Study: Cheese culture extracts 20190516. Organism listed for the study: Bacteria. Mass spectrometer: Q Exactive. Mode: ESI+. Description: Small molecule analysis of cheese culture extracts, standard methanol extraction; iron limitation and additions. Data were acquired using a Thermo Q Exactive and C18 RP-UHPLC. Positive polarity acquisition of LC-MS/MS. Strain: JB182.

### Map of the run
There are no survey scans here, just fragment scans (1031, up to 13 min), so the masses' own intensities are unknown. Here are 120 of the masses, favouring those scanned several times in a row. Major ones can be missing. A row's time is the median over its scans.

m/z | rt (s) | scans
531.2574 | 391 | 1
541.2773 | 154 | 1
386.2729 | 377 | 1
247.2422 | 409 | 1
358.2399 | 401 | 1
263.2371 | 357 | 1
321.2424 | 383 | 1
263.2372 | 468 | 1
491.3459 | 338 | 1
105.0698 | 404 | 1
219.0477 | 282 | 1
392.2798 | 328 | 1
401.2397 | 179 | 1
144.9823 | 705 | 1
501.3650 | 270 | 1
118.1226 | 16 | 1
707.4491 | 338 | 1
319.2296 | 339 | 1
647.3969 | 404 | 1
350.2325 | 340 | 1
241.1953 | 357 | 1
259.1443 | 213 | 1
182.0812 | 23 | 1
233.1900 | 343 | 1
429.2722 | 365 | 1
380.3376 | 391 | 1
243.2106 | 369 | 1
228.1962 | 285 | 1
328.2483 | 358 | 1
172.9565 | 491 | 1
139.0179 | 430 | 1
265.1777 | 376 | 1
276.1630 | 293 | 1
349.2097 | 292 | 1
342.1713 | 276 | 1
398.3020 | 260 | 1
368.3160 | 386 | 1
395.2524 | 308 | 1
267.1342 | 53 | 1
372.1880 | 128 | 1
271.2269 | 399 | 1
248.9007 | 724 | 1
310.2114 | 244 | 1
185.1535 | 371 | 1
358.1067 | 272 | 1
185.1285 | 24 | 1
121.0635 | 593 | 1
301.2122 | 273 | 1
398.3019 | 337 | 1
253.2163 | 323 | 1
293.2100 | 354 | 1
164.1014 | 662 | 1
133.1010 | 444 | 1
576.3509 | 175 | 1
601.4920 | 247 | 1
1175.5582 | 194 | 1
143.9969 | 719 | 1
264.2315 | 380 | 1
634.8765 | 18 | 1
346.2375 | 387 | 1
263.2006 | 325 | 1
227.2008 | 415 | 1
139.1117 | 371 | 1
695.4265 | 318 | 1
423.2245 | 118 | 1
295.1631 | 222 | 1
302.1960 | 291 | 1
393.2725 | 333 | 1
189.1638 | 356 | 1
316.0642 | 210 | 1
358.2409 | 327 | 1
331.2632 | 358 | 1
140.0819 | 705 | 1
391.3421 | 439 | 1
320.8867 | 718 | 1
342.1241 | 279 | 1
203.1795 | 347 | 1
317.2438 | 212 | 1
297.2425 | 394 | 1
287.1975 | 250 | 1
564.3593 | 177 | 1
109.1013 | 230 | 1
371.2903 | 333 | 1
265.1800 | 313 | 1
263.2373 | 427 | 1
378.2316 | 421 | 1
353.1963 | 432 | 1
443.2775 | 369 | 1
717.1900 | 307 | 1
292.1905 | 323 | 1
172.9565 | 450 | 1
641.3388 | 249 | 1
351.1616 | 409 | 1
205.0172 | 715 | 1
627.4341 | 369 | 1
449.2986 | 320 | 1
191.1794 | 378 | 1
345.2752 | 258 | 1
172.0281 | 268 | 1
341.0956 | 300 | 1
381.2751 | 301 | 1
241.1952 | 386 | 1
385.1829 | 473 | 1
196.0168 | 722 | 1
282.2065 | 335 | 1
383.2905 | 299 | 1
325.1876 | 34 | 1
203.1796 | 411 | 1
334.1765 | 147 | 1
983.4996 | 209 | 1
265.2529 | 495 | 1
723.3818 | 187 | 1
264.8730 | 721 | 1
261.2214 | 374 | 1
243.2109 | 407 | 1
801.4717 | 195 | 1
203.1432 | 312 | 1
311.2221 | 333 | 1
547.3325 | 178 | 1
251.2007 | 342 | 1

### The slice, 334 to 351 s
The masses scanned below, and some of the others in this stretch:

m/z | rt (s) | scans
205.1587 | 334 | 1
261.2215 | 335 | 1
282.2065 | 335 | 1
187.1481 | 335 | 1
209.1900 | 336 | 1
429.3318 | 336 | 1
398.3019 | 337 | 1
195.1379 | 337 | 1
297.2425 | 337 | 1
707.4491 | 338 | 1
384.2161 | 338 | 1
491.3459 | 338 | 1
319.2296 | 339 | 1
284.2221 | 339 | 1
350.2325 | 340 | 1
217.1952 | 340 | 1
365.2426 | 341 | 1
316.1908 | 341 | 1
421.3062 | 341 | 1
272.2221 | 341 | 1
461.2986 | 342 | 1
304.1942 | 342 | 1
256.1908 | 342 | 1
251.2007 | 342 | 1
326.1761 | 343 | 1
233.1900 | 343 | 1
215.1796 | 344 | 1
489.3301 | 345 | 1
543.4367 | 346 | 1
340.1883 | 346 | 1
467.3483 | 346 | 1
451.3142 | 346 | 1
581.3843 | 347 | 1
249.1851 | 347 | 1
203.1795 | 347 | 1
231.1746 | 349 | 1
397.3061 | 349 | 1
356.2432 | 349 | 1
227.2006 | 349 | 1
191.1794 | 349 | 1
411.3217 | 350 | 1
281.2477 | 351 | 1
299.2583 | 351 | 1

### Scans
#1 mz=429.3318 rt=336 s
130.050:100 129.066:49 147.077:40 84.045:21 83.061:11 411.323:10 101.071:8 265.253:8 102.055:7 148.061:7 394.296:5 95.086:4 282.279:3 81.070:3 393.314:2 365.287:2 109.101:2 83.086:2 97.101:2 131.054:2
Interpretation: Likely formula C23H44N2O5 ([M+H]+, ion C23H45N2O5+). Likely class: Carboxylic acids and derivatives.
Fragment ions:
83.061 C4H7N2+
84.045 C4H6NO+
101.071 C4H9N2O+
102.055 C4H8NO2+
129.066 C5H9N2O2+
130.050 C5H8NO3+
147.077 C5H11N2O3+
148.061 C5H10NO4+
265.253 C18H33O+
394.296 C23H40NO4+ (H2O + NH3 lost)
411.323 C23H43N2O4+ (H2O lost)

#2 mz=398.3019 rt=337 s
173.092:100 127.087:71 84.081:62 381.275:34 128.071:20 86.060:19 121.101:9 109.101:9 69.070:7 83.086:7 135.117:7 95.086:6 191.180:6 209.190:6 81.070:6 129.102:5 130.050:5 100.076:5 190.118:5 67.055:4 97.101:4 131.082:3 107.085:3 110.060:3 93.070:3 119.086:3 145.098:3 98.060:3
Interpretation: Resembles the [M+H]+ spectrum of FA 14:1 amide of citrulline (m/z 384.2857); the precursor differs by +CH2. So [M+H]+ of C21H39N3O4. Probably one more CH2 (methylated form or homolog); the site is not known. Treat the relationship as a lead only.
Fragment ions:
67.055 C5H7+
69.070 C5H9+
81.070 C6H9+
83.086 C6H11+
84.081 C5H10N+
86.060 C4H8NO+
93.070 C7H9+
95.086 C7H11+
97.101 C7H13+
98.060 C5H8NO+
100.076 C5H10NO+
107.085 C8H11+
109.101 C8H13+
110.060 C6H8NO+
121.101 C9H13+
127.087 C6H11N2O+
128.071 C6H10NO2+
129.102 C6H13N2O+
135.117 C10H15+
173.092 C7H13N2O3+
191.180 C14H23+
209.190 C14H25O+

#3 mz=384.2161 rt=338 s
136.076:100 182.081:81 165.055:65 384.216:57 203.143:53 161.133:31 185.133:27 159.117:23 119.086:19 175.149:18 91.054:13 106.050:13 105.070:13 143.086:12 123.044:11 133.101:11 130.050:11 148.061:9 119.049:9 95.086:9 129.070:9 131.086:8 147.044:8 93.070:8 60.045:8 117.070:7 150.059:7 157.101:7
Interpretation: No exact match. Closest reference: FA 20:4 amide of tyrosine ([M+H]+ 468.3108), shifted by -84.0939 (-C6H12). That gives C23H29NO4 ([M+H]+). The formula is firmer than the structure.
Fragment ions:
91.054 C7H7+
93.070 C7H9+
95.086 C7H11+
105.070 C8H9+
117.070 C9H9+
119.049 C8H7O+
119.086 C9H11+
123.044 C7H7O2+
131.086 C10H11+
133.101 C10H13+
136.076 C8H10NO+
143.086 C11H11+
147.044 C9H7O2+
157.101 C12H13+
161.133 C12H17+
165.055 C9H9O3+
175.149 C13H19+
182.081 C9H12NO3+
185.133 C14H17+
203.143 C14H19O+
384.216 precursor

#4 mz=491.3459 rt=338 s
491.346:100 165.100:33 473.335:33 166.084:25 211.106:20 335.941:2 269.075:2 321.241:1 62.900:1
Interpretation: Likely formula C26H48N2O5 ([M+Na]+, ion C26H48N2NaO5+). Likely class: Carboxylic acids and derivatives.
Fragment ions:
165.100 C7H14N2NaO+
166.084 C7H13NNaO2+
211.106 C8H16N2NaO3+
473.335 C26H46N2NaO4+ (H2O lost)
491.346 precursor

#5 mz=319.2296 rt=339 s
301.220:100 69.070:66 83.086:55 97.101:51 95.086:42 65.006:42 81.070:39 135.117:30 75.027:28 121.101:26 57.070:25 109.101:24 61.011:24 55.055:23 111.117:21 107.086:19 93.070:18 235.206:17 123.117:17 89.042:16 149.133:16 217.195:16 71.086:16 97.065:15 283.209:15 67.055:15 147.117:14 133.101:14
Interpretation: Best ion formula, uncertain: C20H31O3+.
Fragment ions:
55.055 C4H7+
57.070 C4H9+
67.055 C5H7+
69.070 C5H9+
71.086 C5H11+
81.070 C6H9+
83.086 C6H11+
93.070 C7H9+
95.086 C7H11+
97.065 C6H9O+
97.101 C7H13+
107.086 C8H11+
109.101 C8H13+
111.117 C8H15+
121.101 C9H13+
123.117 C9H15+
133.101 C10H13+
135.117 C10H15+
147.117 C11H15+
149.133 C11H17+
217.195 C16H25+
235.206 C16H27O+ (C4H4O2 lost)

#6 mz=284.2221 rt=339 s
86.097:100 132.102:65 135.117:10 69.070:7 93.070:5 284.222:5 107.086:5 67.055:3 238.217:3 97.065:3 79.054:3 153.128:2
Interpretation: Likely formula C16H29NO3 ([M+H]+, ion C16H30NO3+). Likely class: Carboxylic acids and derivatives.
Fragment ions:
69.070 C5H9+
86.097 C5H12N+
93.070 C7H9+
107.086 C8H11+
132.102 C6H14NO2+
135.117 C10H15+
284.222 precursor

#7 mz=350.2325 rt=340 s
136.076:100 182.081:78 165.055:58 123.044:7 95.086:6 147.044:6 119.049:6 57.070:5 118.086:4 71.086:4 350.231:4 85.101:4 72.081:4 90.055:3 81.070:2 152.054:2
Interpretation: [M+H]+, C20H31NO4, CCCCCCCCCCC(=O)NC(Cc1ccc(O)cc1)C(=O)O, Tyr-C11:0 [level 2] Chain isomers are possible.
Fragment ions:
57.070 C4H9+
71.086 C5H11+
72.081 C4H10N+
81.070 C6H9+
85.101 C6H13+
90.055 C3H8NO2+
95.086 C7H11+
118.086 C5H12NO2+
119.049 C8H7O+
123.044 C7H7O2+
136.076 C8H10NO+
147.044 C9H7O2+
165.055 C9H9O3+
182.081 C9H12NO3+
350.231 precursor

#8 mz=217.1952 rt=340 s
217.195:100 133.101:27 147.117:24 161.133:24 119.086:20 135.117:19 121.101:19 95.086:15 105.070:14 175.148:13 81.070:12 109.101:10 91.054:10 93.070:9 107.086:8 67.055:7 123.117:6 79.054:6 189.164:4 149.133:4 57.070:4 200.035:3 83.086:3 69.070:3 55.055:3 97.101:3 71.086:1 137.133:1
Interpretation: Composition C16H25+; not identified further.
Fragment ions:
55.055 C4H7+
57.070 C4H9+
67.055 C5H7+
69.070 C5H9+
71.086 C5H11+
79.054 C6H7+
81.070 C6H9+
83.086 C6H11+
91.054 C7H7+
93.070 C7H9+
95.086 C7H11+
97.101 C7H13+
105.070 C8H9+
107.086 C8H11+
109.101 C8H13+
119.086 C9H11+ (C7H14 lost)
121.101 C9H13+ (C7H12 lost)
123.117 C9H15+ (C7H10 lost)
133.101 C10H13+ (C6H12 lost)
135.117 C10H15+ (C6H10 lost)
137.133 C10H17+ (C6H8 lost)
147.117 C11H15+ (C5H10 lost)
149.133 C11H17+ (C5H8 lost)
161.133 C12H17+ (C4H8 lost)
175.148 C13H19+ (C3H6 lost)
189.164 C14H21+ (C2H4 lost)
217.195 precursor

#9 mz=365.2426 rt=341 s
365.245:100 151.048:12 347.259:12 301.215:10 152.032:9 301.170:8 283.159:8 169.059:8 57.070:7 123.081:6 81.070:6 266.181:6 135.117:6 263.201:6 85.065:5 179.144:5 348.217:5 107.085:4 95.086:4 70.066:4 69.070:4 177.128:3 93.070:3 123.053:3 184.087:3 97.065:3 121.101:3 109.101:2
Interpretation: Mass differences fit NH3 to 348.217. Low-mass fragments fit 135.117 C10H15+, 123.081 C8H11O+, 109.101 C8H13+, 107.085 C8H11+, 97.065 C6H9O+, 95.086 C7H11+, 93.070 C7H9+, 85.065 C5H9O+, 81.070 C6H9+, 70.066 C4H8N+, 69.070 C5H9+, 57.070 C4H9+. Possible markers: 70.066 (proline immonium).

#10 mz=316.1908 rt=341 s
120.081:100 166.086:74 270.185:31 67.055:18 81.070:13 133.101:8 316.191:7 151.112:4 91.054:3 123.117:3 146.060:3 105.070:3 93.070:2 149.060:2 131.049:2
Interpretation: C19H25NO3, seen as [M+H]+: FA 10:2 amide of phenylalanine. The chain is known only by its carbons and double bonds. Belongs to N-acyl amide.
Fragment ions:
67.055 C5H7+
81.070 C6H9+
91.054 C7H7+
93.070 C7H9+
105.070 C8H9+
120.081 C8H10N+
123.117 C9H15+
131.049 C9H7O+
133.101 C10H13+
146.060 C9H8NO+
149.060 C9H9O2+
151.112 C10H15O+
166.086 C9H12NO2+
270.185 C18H24NO+ (CH2O2 lost)
316.191 precursor

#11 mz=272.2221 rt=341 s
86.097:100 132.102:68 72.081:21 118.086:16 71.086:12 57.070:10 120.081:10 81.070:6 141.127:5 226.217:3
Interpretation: Likely formula C15H29NO3 ([M+H]+, ion C15H30NO3+). Likely class: Carboxylic acids and derivatives.
Fragment ions:
57.070 C4H9+
71.086 C5H11+
72.081 C4H10N+
81.070 C6H9+
86.097 C5H12N+
118.086 C5H12NO2+
120.081 C8H10N+
132.102 C6H14NO2+
141.127 C9H17O+
Chance of each structure for C15H29NO3 [M+H]+:
Leu-C9:0, CCCCCCCCC(=O)NC(CC(C)C)C(=O)O (in silico): 0.12
4-methyl-2-(7-methyloctanoylamino)pentanoic acid, CC(C)CCCCCC(=O)NC(CC(C)C)C(=O)O: 0.04
something else: 0.84

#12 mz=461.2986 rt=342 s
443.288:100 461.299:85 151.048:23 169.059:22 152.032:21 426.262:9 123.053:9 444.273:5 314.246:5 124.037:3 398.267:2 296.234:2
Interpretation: Likely formula C24H42N2O5 ([M+Na]+, ion C24H42N2NaO5+).
Fragment ions:
123.053 C4H8N2NaO+
151.048 C5H8N2NaO2+
152.032 C5H7NNaO3+
169.059 C5H10N2NaO3+
314.246 C19H33NNaO+
443.288 C24H40N2NaO4+ (H2O lost)
444.273 C24H39NNaO5+ (NH3 lost)
461.299 precursor

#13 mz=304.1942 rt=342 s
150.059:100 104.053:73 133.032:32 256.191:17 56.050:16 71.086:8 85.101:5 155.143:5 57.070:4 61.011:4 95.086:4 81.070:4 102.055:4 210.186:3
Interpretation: [M+H]+ of C15H29NO3S; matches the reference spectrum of CCCCCCCCCC(=O)NC(CCSC)C(=O)O.
Fragment ions:
56.050 C3H6N+
57.070 C4H9+
61.011 C2H5S+
71.086 C5H11+
81.070 C6H9+
85.101 C6H13+
95.086 C7H11+
102.055 C4H8NO2+
104.053 C4H10NS+
133.032 C5H9O2S+
150.059 C5H12NO2S+
155.143 C10H19O+
210.186 C13H24NO+ (C2H6O2S lost)
256.191 C14H26NO3+ (CH4S lost)

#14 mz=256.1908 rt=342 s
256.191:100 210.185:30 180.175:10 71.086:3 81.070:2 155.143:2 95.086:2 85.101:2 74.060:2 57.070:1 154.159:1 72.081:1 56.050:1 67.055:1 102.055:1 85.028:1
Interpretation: Composition C14H26NO3+; not identified further. Likely class: Carboxylic acids and derivatives.
Fragment ions:
57.070 C4H9+
71.086 C5H11+
74.060 C3H8NO+
81.070 C6H9+
85.101 C6H13+
95.086 C7H11+
155.143 C10H19O+
180.175 C12H22N+ (C2H4O3 lost)
210.185 C13H24NO+ (CH2O2 lost)
256.191 precursor

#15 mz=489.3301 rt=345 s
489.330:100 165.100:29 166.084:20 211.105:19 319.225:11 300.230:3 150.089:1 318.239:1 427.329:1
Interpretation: Likely formula C26H46N2O5 ([M+Na]+, ion C26H46N2NaO5+). Likely class: Carboxylic acids and derivatives.
Fragment ions:
165.100 C7H14N2NaO+
166.084 C7H13NNaO2+
211.105 C8H16N2NaO3+
300.230 C18H31NNaO+
319.225 C18H32NaO3+
489.330 precursor

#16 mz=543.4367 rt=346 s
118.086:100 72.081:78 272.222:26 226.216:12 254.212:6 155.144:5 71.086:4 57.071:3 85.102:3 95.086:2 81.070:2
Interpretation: Elutes with scan 11, and together they fit one molecule, C15H29NO3, as [M+H]+ there and [2M+H]+ here. That would make the ion C30H59N2O6+.
Fragment ions:
72.081 C4H10N+
118.086 C5H12NO2+
155.144 C10H19O+
226.216 C14H28NO+
254.212 C15H28NO2+
272.222 C15H30NO3+
Chance of each structure for C15H29NO3 [2M+H]+:
2-(decanoylamino)pentanoic acid, CCCCCCCCCC(=O)NC(CCC)C(=O)O: 0.28
Val-C10:0, CCCCCCCCCC(=O)NC(C(=O)O)C(C)C (in silico): 0.05
something else: 0.67

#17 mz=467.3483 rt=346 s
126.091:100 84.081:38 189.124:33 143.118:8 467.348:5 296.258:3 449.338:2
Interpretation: Elutes with scan 15, and the two masses fit one molecule, C26H46N2O5, as [M+Na]+ there and [M+H]+ here. So this ion is probably C26H47N2O5+.
Fragment ions:
84.081 C5H10N+
126.091 C7H12NO+
143.118 C7H15N2O+
189.124 C8H17N2O3+
467.348 precursor

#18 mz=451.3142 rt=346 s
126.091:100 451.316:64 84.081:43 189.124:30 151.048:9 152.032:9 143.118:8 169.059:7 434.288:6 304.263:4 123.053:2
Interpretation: Likely formula C23H44N2O5 ([M+Na]+, ion C23H44N2NaO5+). Likely class: Carboxylic acids and derivatives. Another ion of the same compound would help confirm this.
Fragment ions:
84.081 C5H10N+
126.091 C7H12NO+
143.118 C7H15N2O+
151.048 C5H8N2NaO2+
152.032 C5H7NNaO3+
169.059 C5H10N2NaO3+
189.124 C8H17N2O3+
434.288 C23H41NNaO5+ (NH3 lost)
451.316 precursor

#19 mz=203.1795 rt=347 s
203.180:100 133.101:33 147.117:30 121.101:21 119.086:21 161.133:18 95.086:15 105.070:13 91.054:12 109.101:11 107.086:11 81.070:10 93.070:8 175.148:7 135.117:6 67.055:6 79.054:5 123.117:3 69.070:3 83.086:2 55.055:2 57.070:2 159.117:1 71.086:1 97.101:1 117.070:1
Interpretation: Composition C15H23+; not identified further.
Fragment ions:
55.055 C4H7+
57.070 C4H9+
67.055 C5H7+
69.070 C5H9+
79.054 C6H7+
81.070 C6H9+
83.086 C6H11+
91.054 C7H7+
93.070 C7H9+
95.086 C7H11+
105.070 C8H9+ (C7H14 lost)
107.086 C8H11+ (C7H12 lost)
109.101 C8H13+ (C7H10 lost)
119.086 C9H11+ (C6H12 lost)
121.101 C9H13+ (C6H10 lost)
123.117 C9H15+ (C6H8 lost)
133.101 C10H13+ (C5H10 lost)
135.117 C10H15+ (C5H8 lost)
147.117 C11H15+ (C4H8 lost)
161.133 C12H17+ (C3H6 lost)
175.148 C13H19+ (C2H4 lost)
203.180 precursor

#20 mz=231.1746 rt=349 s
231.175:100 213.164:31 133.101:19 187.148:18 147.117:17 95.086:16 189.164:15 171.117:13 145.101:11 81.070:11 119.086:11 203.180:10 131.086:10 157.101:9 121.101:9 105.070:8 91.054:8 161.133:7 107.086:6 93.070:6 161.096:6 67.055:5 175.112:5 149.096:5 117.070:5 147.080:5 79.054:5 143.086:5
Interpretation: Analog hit: 5-hydroxyculmorin | CC1(C)C(O)CCC2(C)C3C(O)CC2(C)C(O)C31 | [M+H-2H2O]+ | delta +12.0000 | +C. That gives C16H23O+.
Fragment ions:
67.055 C5H7+
79.054 C6H7+
81.070 C6H9+
91.054 C7H7+
93.070 C7H9+
95.086 C7H11+
105.070 C8H9+
107.086 C8H11+
117.070 C9H9+
119.086 C9H11+
121.101 C9H13+
131.086 C10H11+
133.101 C10H13+ (C6H10O lost)
143.086 C11H11+ (C5H12O lost)
145.101 C11H13+ (C5H10O lost)
147.080 C10H11O+ (C6H12 lost)
147.117 C11H15+ (C5H8O lost)
149.096 C10H13O+ (C6H10 lost)
157.101 C12H13+ (C4H10O lost)
161.096 C11H13O+ (C5H10 lost)
161.133 C12H17+ (C4H6O lost)
171.117 C13H15+ (C3H8O lost)
175.112 C12H15O+ (C4H8 lost)
187.148 C14H19+ (C2H4O lost)
189.164 C14H21+ (C2H2O lost)
203.180 C15H23+ (CO lost)
213.164 C16H21+ (H2O lost)
231.175 precursor

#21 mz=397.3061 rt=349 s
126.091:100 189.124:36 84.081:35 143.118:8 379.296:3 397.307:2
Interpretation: Likely formula C22H40N2O4 ([M+H]+, ion C22H41N2O4+). Likely class: Carboxylic acids and derivatives.
Fragment ions:
84.081 C5H10N+
126.091 C7H12NO+
143.118 C7H15N2O+
189.124 C8H17N2O3+
397.307 precursor

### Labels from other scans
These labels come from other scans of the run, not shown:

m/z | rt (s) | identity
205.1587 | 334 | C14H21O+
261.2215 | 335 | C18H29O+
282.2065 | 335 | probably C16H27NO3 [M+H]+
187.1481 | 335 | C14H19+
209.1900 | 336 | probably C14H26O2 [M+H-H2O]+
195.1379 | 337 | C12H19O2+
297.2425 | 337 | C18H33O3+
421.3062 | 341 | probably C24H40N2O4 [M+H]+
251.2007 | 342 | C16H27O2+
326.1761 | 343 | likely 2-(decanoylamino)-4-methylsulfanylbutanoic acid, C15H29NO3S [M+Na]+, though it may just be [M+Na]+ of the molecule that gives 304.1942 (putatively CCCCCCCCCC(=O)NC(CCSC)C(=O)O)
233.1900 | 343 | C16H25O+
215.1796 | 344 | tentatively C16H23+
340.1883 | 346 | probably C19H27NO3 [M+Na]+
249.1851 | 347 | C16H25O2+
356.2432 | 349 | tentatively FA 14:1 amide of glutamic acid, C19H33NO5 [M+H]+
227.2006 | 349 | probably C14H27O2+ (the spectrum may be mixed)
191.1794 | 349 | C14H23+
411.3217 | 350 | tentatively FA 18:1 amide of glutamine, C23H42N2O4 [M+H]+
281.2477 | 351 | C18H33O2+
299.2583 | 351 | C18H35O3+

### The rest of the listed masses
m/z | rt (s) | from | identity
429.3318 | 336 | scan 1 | probably C23H44N2O5 [M+H]+
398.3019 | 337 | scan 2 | probably C21H39N3O4 [M+H]+
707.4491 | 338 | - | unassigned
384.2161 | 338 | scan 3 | probably C23H29NO4 [M+H]+
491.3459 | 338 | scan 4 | probably C26H48N2O5 [M+Na]+
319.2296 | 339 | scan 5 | tentatively C20H31O3+
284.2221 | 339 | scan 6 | probably C16H29NO3 [M+H]+
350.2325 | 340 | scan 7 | putatively Tyr-C11:0 or an isomer, C20H31NO4 [M+H]+
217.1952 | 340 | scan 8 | C16H25+
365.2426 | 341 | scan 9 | unassigned
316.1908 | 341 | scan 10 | putatively FA 10:2 amide of phenylalanine, C19H25NO3 [M+H]+
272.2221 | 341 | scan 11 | probably C15H29NO3 [M+H]+
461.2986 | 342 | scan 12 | probably C24H42N2O5 [M+Na]+
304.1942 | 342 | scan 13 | putatively CCCCCCCCCC(=O)NC(CCSC)C(=O)O, C15H29NO3S [M+H]+
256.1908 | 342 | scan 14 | C14H26NO3+
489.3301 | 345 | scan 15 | probably C26H46N2O5 [M+Na]+
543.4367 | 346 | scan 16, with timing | probably [2M+H]+ of the molecule that gives 272.2221 (C15H29NO3)
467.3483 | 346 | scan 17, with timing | probably [M+H]+ of the molecule that gives 489.3301 (C26H46N2O5)
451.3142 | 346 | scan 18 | probably C23H44N2O5 [M+Na]+
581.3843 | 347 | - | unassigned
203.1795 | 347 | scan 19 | C15H23+
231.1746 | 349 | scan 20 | C16H23O+
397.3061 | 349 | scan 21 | probably C22H40N2O4 [M+H]+

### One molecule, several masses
- At 341 s, 2 masses probably come from one molecule, C15H29NO3: 272.2221 [M+H]+ and 543.4367 [2M+H]+.
- At 345 s, 2 masses probably come from one molecule, C26H46N2O5: 489.3301 [M+Na]+ and 467.3483 [M+H]+.